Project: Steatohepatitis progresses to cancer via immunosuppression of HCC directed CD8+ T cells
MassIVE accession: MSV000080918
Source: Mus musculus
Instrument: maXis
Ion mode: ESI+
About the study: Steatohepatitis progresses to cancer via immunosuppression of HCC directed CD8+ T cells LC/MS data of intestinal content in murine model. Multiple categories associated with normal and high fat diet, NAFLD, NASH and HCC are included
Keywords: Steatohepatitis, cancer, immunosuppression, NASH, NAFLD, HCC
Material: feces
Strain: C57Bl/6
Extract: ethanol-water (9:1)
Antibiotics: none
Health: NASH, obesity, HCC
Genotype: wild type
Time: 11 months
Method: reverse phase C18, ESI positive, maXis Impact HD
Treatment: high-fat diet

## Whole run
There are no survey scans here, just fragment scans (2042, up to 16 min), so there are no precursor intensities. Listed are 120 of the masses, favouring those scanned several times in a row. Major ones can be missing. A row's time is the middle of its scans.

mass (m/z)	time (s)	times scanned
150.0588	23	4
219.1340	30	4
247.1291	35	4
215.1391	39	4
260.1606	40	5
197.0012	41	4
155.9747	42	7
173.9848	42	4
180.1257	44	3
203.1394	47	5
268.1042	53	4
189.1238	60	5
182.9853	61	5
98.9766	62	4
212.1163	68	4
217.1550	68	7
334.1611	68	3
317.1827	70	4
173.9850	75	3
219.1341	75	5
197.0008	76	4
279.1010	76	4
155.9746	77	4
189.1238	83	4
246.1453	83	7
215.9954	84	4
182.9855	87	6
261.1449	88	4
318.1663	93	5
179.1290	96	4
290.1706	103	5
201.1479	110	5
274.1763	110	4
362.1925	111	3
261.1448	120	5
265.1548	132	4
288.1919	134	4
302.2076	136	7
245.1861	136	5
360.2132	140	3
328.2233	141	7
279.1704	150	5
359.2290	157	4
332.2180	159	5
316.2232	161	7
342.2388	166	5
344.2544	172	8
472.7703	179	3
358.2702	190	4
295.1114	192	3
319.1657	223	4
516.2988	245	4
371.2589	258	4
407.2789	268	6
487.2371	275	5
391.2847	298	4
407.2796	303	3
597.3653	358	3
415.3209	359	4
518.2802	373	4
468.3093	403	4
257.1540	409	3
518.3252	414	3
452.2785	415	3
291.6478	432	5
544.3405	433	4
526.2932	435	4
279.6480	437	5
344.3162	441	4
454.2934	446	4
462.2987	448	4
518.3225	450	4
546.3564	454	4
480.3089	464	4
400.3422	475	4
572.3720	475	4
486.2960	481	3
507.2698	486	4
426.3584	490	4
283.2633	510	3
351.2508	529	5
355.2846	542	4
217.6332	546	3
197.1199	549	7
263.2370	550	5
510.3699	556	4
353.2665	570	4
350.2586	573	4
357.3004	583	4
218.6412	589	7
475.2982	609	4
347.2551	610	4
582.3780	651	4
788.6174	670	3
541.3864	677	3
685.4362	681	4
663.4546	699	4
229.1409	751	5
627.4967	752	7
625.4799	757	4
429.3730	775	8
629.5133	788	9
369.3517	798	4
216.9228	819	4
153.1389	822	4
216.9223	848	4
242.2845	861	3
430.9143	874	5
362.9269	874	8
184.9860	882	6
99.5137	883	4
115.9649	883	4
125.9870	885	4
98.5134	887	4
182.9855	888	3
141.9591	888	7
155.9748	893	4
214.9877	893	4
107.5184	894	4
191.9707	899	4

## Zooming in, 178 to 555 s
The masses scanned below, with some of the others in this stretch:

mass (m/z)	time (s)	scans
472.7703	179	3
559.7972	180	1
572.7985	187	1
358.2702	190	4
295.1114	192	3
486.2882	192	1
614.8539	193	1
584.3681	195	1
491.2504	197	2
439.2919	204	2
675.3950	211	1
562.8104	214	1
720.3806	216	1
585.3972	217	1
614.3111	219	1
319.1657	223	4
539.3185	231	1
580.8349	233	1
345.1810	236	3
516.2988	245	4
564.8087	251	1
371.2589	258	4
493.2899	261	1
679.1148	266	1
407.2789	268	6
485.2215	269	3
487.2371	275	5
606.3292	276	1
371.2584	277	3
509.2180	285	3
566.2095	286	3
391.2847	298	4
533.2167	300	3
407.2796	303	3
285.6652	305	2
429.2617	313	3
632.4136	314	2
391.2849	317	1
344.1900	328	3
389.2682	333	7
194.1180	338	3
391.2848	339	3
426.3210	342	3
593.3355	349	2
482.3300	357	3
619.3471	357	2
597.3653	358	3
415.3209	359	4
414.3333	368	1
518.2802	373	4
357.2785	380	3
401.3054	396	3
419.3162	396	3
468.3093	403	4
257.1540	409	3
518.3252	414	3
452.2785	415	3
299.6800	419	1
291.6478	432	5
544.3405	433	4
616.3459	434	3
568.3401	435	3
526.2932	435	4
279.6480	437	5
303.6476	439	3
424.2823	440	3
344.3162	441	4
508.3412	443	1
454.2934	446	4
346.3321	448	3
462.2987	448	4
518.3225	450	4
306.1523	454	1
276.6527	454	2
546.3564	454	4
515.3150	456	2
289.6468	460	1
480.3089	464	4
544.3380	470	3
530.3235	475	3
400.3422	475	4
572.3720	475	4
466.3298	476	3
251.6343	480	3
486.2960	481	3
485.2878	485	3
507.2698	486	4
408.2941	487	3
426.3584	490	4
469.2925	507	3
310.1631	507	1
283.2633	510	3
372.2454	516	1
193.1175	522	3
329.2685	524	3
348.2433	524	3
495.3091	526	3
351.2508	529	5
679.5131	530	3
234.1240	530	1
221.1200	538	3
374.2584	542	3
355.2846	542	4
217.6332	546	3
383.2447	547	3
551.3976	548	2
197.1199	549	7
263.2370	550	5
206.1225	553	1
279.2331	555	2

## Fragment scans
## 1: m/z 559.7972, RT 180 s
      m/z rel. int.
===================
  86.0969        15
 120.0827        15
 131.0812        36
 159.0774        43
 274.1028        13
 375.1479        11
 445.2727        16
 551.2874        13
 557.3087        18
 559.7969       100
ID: Fragments with one fitting formula: 131.0812 C5H11N2O2+, 86.0969 C5H12N+.

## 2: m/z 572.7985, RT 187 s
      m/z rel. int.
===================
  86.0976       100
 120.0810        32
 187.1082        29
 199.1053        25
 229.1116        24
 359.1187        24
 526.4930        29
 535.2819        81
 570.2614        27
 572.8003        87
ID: Fragments with one fitting formula: 120.0810 C8H10N+.

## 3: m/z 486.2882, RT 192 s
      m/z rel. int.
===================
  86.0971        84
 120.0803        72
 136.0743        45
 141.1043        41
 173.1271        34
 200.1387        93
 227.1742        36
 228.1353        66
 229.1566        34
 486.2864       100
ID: Fragments with one fitting formula: 86.0971 C5H12N+.

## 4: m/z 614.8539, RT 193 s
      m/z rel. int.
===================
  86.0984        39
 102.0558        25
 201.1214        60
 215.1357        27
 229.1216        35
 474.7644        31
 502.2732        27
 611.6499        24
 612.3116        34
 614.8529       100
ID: Fragments with one fitting formula: 102.0558 C4H8NO2+.

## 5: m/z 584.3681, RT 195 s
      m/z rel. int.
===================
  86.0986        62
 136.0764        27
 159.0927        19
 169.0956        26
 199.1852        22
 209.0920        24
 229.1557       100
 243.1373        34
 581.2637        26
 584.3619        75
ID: Fragments with one fitting formula: 159.0927 C10H11N2+, 136.0764 C8H10NO+.

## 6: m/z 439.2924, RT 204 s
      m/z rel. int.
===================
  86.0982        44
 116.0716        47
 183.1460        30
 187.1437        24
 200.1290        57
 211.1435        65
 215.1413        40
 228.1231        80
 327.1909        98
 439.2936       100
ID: Ion C22H39N4O5+, likely [M+H]+ of C22H38N4O5; structure open. Estimated probability 0.91. Likely class: Polypeptides.
Fragment ions: 439.2936 C22H39N4O5+ precursor; 327.1909 C16H27N2O5+; 228.1231 C11H18NO4+; 215.1413 C13H17N3+•; 200.1290 C10H18NO3+; 187.1437 C9H19N2O2+; 116.0716 C5H10NO2+

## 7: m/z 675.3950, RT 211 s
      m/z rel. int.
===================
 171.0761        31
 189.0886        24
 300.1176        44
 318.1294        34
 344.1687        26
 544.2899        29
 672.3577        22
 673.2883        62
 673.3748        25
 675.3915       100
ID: Fragments with one fitting formula: 171.0761 C7H11N2O3+.

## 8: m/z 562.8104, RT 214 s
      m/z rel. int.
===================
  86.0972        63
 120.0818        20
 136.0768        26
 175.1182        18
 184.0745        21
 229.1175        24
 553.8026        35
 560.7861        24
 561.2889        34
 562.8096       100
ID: Fragments with one fitting formula: 136.0768 C8H10NO+, 120.0818 C8H10N+, 86.0972 C5H12N+.

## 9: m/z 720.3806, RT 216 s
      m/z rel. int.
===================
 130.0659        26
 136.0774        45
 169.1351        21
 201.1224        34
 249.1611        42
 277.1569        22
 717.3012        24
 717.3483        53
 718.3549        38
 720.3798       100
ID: Fragments with one fitting formula: 130.0659 C9H8N+.

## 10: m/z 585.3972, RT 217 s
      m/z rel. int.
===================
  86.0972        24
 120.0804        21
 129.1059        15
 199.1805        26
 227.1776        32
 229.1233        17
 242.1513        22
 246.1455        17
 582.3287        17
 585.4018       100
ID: Best ion formula, uncertain: C28H53N6O7+. This spectrum alone may not be enough to confirm it. Estimated probability 0.58.
Fragment ions: 585.4018 C28H53N6O7+ precursor; 246.1455 C10H20N3O4+; 242.1513 C11H20N3O3+; 229.1233 C15H17O2+; 199.1805 C11H23N2O+; 120.0804 C8H10N+; 86.0972 C5H12N+

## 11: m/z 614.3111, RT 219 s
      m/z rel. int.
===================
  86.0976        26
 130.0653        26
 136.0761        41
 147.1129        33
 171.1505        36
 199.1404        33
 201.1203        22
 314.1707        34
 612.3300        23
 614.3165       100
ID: Fragments with one fitting formula: 147.1129 C6H15N2O2+, 136.0761 C8H10NO+, 130.0653 C9H8N+.

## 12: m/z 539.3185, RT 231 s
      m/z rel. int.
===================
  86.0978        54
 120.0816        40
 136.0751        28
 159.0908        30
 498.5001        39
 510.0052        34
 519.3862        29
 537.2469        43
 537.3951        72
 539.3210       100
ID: Fragments with one fitting formula: 120.0816 C8H10N+.

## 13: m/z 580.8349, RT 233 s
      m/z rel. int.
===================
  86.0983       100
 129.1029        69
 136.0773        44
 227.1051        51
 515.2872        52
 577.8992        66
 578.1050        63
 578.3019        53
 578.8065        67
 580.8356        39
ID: Fragments with one fitting formula: 129.1029 C6H13N2O+.

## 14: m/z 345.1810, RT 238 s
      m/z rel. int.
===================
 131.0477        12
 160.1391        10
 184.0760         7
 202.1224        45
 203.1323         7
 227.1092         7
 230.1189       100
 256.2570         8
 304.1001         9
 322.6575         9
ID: Ion C19H25N2O4+, likely [M+H]+ of C19H24N2O4; structure open. Estimated probability 0.93.
Fragment ions: 230.1189 C14H16NO2+; 202.1224 C13H16NO+; 184.0760 C12H10NO+

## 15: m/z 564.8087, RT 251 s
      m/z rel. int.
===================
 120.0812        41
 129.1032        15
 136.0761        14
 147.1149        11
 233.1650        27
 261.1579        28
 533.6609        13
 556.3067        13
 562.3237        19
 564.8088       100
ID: Fragments with one fitting formula: 136.0761 C8H10NO+, 129.1032 C6H13N2O+, 120.0812 C8H10N+.

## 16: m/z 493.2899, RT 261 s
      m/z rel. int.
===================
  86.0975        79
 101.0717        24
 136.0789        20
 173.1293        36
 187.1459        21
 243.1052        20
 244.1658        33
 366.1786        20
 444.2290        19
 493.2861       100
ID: Fragments with one fitting formula: 173.1293 C8H17N2O2+, 101.0717 C4H9N2O+.

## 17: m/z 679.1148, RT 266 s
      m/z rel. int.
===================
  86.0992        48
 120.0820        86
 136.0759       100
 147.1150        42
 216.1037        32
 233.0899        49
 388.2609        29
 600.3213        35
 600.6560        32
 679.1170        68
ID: Fragments with one fitting formula: 136.0759 C8H10NO+.

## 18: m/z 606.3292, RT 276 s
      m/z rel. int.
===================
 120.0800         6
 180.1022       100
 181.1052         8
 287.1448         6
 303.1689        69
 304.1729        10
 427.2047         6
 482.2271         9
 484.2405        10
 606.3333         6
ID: Best ion formula, uncertain: C33H44N5O6+. Estimated probability 0.54.
Candidates, with the chance of each: C=CC1=C(C)C(Cc2[nH]c(CC34NC(C=C5NC(=O)C(C)C5CC)=C(C)C3(CCC(=O)O)N4)c(CCC(=O)O)c2C)NC1=O as [M+H]+ 0.04; CC=C1C(=O)N2NC2(Cc2[nH]c(Cc3[nH]c(C=C4NC(=O)C(C)C4CC)c(C)c3CCC(=O)O)c(CCC(=O)O)c2C)C1C as [M+H]+ 0.04; C=CC1=C(C)C(CC2=NC(=Cc3[nH]c(CC4NC(=O)C(C)=C4CC)c(C)c3CCC(=O)O)C(CCC(=O)O)=C2C)NC1=O as [M+NH4]+ 0.03; not listed 0.89
Fragment ions: 606.3333 C33H44N5O6+ precursor; 287.1448 C21H19O+; 180.1022 C10H14NO2+

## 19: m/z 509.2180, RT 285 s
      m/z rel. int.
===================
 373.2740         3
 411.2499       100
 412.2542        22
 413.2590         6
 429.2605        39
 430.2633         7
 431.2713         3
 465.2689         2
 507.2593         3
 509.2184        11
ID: Ion C24H38NaO8S+, likely [M+Na]+ of C24H38O8S; structure open. Estimated probability 0.98. Likely class: Steroids and steroid derivatives.
Candidates for C24H38O8S [M+Na]+, with the chance of each: CC(CCC(=O)O)C1CCC2C3C(O)CC4CC(OS(=O)(=O)O)CCC4(C)C3CC(=O)C12C (in silico) 0.13; CC(CCC(=O)O)C1CCC2C3C(OS(=O)(=O)O)CC4CC(=O)CCC4(C)C3CC(O)C12C 0.13; CC(CCC(=O)O)C1CCC2C3C(=O)CC4CC(O)CCC4(C)C3CC(OS(=O)(=O)O)C12C (in silico) 0.03; not listed 0.71
Fragment ions: 509.2184 C24H38NaO8S+ precursor; 429.2605 C24H38NaO5+ (loss of SO3); 411.2499 C24H36NaO4+ (loss of H2O4S)

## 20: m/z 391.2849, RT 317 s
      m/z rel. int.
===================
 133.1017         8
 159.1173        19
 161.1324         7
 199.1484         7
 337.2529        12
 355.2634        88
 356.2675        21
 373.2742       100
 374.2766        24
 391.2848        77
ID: Ion formula C24H39O4+; adduct and structure open. Estimated probability 1.00. Likely class: Steroids and steroid derivatives.
Fragment ions: 391.2848 C24H39O4+ precursor; 373.2742 C24H37O3+ (loss of H2O); 355.2634 C24H35O2+ (loss of 2 H2O); 337.2529 C24H33O+ (loss of 3 H2O); 199.1484 C15H19+; 161.1324 C12H17+; 159.1173 C12H15+; 133.1017 C10H13+

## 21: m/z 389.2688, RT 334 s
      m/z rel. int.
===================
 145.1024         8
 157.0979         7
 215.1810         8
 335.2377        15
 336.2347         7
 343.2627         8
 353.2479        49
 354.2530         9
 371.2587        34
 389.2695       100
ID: Ion formula C24H37O4+; adduct and structure open. Estimated probability 1.00. Likely class: Steroids and steroid derivatives.
Candidates, with the chance of each: 3,12-Diketocholanic acid, CC(CCC(=O)O)C1CCC2C3CCC4CC(=O)CCC4(C)C3CC(=O)C12C as [M+H]+ 0.10; 7-Ketodeoxycholic acid, CC(CCC(=O)O)C1CCC2C3C(=O)CC4CC(O)CCC4(C)C3CC(O)C12C as [M+H-H2O]+ 0.07; CC(CCC(=O)O)C1CC(=O)C2=C3CCC4CC(O)CCC4(C)C3CCC21C as [M+H]+ 0.07; CC(CCC(=O)O)C1CCC2C3C(O)C(O)C4CC(O)CCC4(C)C3CC(O)C12C as [M+H-2H2O]+ 0.04; 3beta,7alpha,12alpha-Trihydroxychol-5-en-24-oic Acid, CC(CCC(=O)O)C1CCC2C3C(O)C=C4CC(O)CCC4(C)C3CC(O)C12C as [M+H-H2O]+ 0.03; not listed 0.69
Fragment ions: 389.2695 C24H37O4+ precursor; 371.2587 C24H35O3+ (loss of H2O); 353.2479 C24H33O2+ (loss of 2 H2O); 343.2627 C23H35O2+ (loss of CH2O2); 335.2377 C24H31O+ (loss of 3 H2O); 145.1024 C11H13+

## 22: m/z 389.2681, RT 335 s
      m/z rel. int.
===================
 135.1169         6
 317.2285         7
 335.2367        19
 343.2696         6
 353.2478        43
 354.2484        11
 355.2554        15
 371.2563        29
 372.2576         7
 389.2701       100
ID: Ion formula C24H37O4+; adduct and structure open. Estimated probability 1.00. Likely class: Steroids and steroid derivatives.
Candidates, with the chance of each: 3,12-Diketocholanic acid, CC(CCC(=O)O)C1CCC2C3CCC4CC(=O)CCC4(C)C3CC(=O)C12C as [M+H]+ 0.25; CC(CCC(=O)O)C1CCC2C3C(O)C(O)C4CC(O)CCC4(C)C3CC(O)C12C as [M+H-2H2O]+ 0.12; 3beta-Hydroxy-11-oxo-5beta-chol-8-en-24-oic Acid, CC(CCC(=O)O)C1CCC2C3=C(C(=O)CC21C)C1(C)CCC(O)CC1CC3 as [M+H]+ 0.04; not listed 0.59
Fragment ions: 353.2478 C24H33O2+ (loss of 2 H2O); 335.2367 C24H31O+ (loss of 3 H2O); 317.2285 C24H29+; 135.1169 C10H15+

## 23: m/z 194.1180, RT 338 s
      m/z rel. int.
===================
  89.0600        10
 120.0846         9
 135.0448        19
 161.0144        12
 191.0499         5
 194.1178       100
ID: Ion formula C11H16NO2+; adduct and structure open. Estimated probability 0.96.
Fragment ions: 194.1178 C11H16NO2+ precursor; 135.0448 C8H7O2+ (loss of C3H9N)

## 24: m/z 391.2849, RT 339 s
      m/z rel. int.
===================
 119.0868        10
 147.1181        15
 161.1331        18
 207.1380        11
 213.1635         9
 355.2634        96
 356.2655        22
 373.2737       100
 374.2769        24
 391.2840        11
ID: Ion formula C24H39O4+; adduct and structure open. Estimated probability 1.00. Likely class: Steroids and steroid derivatives.
Fragment ions: 391.2840 C24H39O4+ precursor; 373.2737 C24H37O3+ (loss of H2O); 355.2634 C24H35O2+ (loss of 2 H2O); 213.1635 C16H21+; 207.1380 C13H19O2+; 161.1331 C12H17+; 147.1181 C11H15+; 119.0868 C9H11+

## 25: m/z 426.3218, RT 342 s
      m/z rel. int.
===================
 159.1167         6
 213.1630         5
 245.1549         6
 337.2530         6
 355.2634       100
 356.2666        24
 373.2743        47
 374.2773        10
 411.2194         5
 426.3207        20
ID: Level 2: cholic acid | C24H40O5 | [M+NH4]+ | CC(CCC(=O)O)C1CCC2C3C(O)CC4CC(O)CCC4(C)C3CC(O)C12C. Belongs to Lipids and lipid-like molecules > Steroids and steroid derivatives.
Fragment ions: 426.3207 C24H44NO5+ precursor; 373.2743 C24H37O3+ (loss of 2 H2O + NH3); 355.2634 C24H35O2+; 337.2530 C24H33O+; 159.1167 C12H15+

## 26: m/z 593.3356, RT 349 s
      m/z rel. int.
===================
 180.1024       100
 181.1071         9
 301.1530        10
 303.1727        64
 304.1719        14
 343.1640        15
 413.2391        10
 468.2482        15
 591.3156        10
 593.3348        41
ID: Ion C33H45N4O6+, likely [M+H]+ of C33H44N4O6; structure open. Estimated probability 0.94. Likely class: Tetrapyrroles and derivatives.
Candidates for C33H44N4O6 [M+H]+, with the chance of each: Urobilinogen, CCC1=C(C)C(Cc2[nH]c(Cc3[nH]c(CC4NC(=O)C(C)=C4CC)c(C)c3CCC(=O)O)c(CCC(=O)O)c2C)NC1=O 0.47; CCC1=C(C)C(Cc2[nH]c(Cc3[nH]c(CC4NC(=O)C(CC)=C4C)c(C)c3CCC(=O)O)c(CCC(=O)O)c2C)NC1=O 0.14; not listed 0.39
Fragment ions: 593.3348 C33H45N4O6+ precursor; 413.2391 C19H33N4O6+; 303.1727 C20H21N3+•; 180.1024 C10H14NO2+

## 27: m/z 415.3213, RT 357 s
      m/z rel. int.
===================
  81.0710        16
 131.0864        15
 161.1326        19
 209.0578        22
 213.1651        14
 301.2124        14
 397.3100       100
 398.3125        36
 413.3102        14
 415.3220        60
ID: Ion formula C27H43O3+; adduct and structure open. Estimated probability 1.00. Likely class: Steroids and steroid derivatives.
Fragment ions: 415.3220 C27H43O3+ precursor; 397.3100 C27H41O2+ (loss of H2O); 213.1651 C16H21+; 161.1326 C12H17+; 131.0864 C10H11+; 81.0710 C6H9+

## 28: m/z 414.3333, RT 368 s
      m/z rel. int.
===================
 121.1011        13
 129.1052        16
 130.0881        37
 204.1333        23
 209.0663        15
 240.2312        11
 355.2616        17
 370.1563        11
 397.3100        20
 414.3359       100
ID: Best ion formula, uncertain: C22H44N3O4+. A better scan would help confirm this.

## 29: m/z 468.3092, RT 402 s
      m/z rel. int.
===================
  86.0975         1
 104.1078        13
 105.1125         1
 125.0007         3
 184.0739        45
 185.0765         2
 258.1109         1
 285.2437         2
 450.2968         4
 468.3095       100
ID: Lipid: LPC 14:0 (C22H46NO7P, [M+H]+). Branching and the place of the chain on the backbone are not determined.
Fragment ions: 468.3095 C22H47NO7P+ precursor; 285.2437 C17H33O3+; 184.0739 C5H15NO4P+; 125.0007 C2H6O4P+; 104.1078 C5H14NO+

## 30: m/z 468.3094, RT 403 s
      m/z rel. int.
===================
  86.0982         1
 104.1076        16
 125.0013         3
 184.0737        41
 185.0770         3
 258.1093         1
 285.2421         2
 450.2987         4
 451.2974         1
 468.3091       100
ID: Lipid: LPC 14:0 (C22H46NO7P, [M+H]+). The spectrum gives chain length, not branching or attachment site.
Fragment ions: 468.3091 C22H47NO7P+ precursor; 450.2987 C22H45NO6P+ (loss of H2O); 285.2421 C17H33O3+; 184.0737 C5H15NO4P+; 104.1076 C5H14NO+

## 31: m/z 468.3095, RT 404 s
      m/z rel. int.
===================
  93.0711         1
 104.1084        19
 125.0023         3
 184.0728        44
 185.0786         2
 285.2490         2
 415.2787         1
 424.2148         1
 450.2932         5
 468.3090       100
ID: Lipid: LPC 14:0 (C22H46NO7P, [M+H]+).

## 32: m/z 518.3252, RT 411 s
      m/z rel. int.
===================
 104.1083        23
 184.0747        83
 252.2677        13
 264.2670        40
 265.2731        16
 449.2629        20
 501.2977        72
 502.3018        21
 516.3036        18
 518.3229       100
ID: lysophosphatidylcholine; LPC 18:3; C26H48NO7P; [M+H]+.
Fragment ions: 518.3229 C26H49NO7P+ precursor; 501.2977 C26H46O7P+ (loss of NH3); 184.0747 C5H15NO4P+

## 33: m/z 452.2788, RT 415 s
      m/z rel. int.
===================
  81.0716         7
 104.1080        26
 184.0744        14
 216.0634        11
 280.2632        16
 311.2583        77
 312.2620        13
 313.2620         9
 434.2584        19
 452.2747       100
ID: The ion is best explained as C21H43NO7P+.
Fragment ions: 452.2747 C21H43NO7P+ precursor; 311.2583 C19H35O3+; 280.2632 C18H34NO+; 216.0634 C5H15NO6P+; 184.0744 C5H15NO4P+; 104.1080 C5H14NO+

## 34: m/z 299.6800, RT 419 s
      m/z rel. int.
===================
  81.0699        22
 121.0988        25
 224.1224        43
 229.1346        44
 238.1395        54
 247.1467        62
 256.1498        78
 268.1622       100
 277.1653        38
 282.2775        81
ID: Fragments with one fitting formula: 81.0699 C6H9+.

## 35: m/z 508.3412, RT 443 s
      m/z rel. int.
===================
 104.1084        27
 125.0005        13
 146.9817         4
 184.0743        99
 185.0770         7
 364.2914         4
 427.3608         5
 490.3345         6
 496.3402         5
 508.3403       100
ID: Likely the lipid LPC 17:1 (C25H50NO7P, [M+H]+). Estimated probability 0.74.
Fragment ions: 508.3403 C25H51NO7P+ precursor; 184.0743 C5H15NO4P+; 125.0005 C2H6O4P+

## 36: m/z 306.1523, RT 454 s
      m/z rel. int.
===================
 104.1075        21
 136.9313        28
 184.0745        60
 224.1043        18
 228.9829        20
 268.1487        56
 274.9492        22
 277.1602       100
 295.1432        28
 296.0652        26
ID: Fragments with one fitting formula: 104.1075 C5H14NO+.

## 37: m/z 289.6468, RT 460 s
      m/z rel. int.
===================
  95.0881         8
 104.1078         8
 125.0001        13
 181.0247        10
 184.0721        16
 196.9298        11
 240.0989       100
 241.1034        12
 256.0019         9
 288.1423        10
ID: Unassigned.

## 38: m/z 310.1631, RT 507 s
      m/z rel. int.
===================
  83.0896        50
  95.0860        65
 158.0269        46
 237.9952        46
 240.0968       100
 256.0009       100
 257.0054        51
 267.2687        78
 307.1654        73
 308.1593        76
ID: Fragments with one fitting formula: 95.0860 C7H11+.

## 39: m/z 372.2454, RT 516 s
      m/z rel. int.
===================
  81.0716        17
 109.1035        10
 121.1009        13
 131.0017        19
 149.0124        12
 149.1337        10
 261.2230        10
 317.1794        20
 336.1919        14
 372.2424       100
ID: Fragments with one fitting formula: 121.1009 C9H13+.

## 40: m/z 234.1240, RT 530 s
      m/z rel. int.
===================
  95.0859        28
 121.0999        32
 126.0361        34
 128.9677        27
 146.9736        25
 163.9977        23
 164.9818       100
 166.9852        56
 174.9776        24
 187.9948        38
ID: Fragments with one fitting formula: 95.0859 C7H11+.

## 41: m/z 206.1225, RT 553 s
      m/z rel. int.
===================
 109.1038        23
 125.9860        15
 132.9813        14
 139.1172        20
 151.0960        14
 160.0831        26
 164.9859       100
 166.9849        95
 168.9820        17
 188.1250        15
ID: No annotation.

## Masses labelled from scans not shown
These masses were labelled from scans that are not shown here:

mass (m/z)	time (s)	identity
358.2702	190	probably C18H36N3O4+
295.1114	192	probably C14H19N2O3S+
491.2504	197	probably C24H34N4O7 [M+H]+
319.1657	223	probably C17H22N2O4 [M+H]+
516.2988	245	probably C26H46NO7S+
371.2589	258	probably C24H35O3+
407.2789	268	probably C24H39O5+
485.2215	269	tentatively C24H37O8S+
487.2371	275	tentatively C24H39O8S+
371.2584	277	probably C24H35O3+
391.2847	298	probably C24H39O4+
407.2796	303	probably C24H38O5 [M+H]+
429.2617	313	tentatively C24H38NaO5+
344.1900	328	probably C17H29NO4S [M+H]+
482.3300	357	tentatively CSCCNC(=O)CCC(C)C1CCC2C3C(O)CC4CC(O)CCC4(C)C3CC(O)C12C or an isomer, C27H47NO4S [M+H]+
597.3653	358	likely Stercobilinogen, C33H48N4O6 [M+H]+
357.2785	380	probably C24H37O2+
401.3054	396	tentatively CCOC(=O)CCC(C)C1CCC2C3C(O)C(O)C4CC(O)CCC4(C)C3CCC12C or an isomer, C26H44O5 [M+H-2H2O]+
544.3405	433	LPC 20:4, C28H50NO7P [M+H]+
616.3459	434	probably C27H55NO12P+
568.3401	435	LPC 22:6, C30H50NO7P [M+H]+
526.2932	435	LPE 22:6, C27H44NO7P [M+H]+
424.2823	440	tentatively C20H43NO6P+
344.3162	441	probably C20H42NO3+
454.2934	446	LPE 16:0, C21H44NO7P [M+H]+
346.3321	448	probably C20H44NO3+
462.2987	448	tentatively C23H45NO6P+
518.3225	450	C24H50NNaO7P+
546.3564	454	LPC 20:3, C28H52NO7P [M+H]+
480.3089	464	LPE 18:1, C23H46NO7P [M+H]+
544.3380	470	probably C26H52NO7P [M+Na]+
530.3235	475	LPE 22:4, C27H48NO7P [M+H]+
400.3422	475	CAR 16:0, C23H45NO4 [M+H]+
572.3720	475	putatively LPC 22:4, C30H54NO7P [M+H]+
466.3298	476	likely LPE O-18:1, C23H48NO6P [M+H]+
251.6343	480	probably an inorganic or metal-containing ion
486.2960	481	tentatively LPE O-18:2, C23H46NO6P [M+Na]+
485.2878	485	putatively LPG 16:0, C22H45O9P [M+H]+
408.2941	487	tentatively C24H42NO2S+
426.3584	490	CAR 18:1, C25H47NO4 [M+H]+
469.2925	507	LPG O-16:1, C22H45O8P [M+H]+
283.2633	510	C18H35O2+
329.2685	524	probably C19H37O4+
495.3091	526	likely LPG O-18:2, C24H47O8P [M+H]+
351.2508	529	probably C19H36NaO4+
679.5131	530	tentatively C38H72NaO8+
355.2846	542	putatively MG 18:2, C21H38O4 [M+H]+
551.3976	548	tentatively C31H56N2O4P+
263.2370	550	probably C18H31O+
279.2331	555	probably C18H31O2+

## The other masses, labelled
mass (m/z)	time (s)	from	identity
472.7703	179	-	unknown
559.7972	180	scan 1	unknown
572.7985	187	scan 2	unknown
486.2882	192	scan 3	unknown
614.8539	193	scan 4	unknown
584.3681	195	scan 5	unknown
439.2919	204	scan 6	probably C22H38N4O5 [M+H]+
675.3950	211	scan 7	unknown
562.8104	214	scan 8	unknown
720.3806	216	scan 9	unknown
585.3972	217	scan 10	tentatively C28H53N6O7+
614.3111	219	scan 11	unknown
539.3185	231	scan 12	unknown
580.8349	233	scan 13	unknown
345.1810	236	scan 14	probably C19H24N2O4 [M+H]+
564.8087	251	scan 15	unknown
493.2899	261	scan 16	unknown
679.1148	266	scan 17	unknown
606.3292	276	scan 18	tentatively C33H44N5O6+
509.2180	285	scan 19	probably C24H38O8S [M+Na]+
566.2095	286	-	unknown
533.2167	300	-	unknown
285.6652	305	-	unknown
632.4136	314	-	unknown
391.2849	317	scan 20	C24H39O4+
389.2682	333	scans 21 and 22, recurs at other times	C24H37O4+ (perhaps background, or a peak's tail)
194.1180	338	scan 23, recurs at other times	C11H16NO2+ (perhaps background, or a peak's tail)
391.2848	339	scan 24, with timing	probably [M+H-H2O]+ of the molecule that gives 426.3210 (putatively cholic acid)
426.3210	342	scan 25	putatively cholic acid, C24H40O5 [M+NH4]+
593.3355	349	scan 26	probably C33H44N4O6 [M+H]+
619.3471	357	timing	probably [M+Na]+ of the molecule that gives 597.3653 (likely Stercobilinogen)
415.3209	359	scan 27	C27H43O3+
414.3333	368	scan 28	tentatively C22H44N3O4+
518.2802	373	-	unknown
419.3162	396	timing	probably [M+H-H2O]+ of the molecule that gives 401.3054 (C26H44O5)
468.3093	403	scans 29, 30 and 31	LPC 14:0, C22H46NO7P [M+H]+
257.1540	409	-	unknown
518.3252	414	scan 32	LPC 18:3, C26H48NO7P [M+H]+
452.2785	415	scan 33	C21H43NO7P+
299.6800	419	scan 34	unknown
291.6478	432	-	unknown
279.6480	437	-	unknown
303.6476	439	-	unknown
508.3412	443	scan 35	likely LPC 17:1, C25H50NO7P [M+H]+
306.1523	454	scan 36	unknown
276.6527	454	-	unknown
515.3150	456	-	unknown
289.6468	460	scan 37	unknown
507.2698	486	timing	probably [M+Na]+ of the molecule that gives 485.2878 (putatively LPG 16:0)
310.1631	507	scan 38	unknown
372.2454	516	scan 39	unknown
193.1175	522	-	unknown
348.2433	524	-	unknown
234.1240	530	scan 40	unknown
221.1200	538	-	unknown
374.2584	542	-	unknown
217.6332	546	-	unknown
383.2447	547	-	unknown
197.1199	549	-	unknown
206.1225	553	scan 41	unknown

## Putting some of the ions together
- At 342 s, 2 masses probably come from one molecule, putatively cholic acid (C24H40O5): 426.3210 [M+NH4]+ and 391.2848 [M+H-H2O]+.
- At 358 s, 2 masses probably come from one molecule, likely Stercobilinogen (C33H48N4O6): 597.3653 [M+H]+ and 619.3471 [M+Na]+.
- At 396 s, 2 masses probably come from one molecule, tentatively CCOC(=O)CCC(C)C1CCC2C3C(O)C(O)C4CC(O)CCC4(C)C3CCC12C or an isomer (C26H44O5): 401.3054 [M+H-2H2O]+ and 419.3162 [M+H-H2O]+.
- At 485 s, 2 masses probably come from one molecule, putatively LPG 16:0 (C22H45O9P): 485.2878 [M+H]+ and 507.2698 [M+Na]+.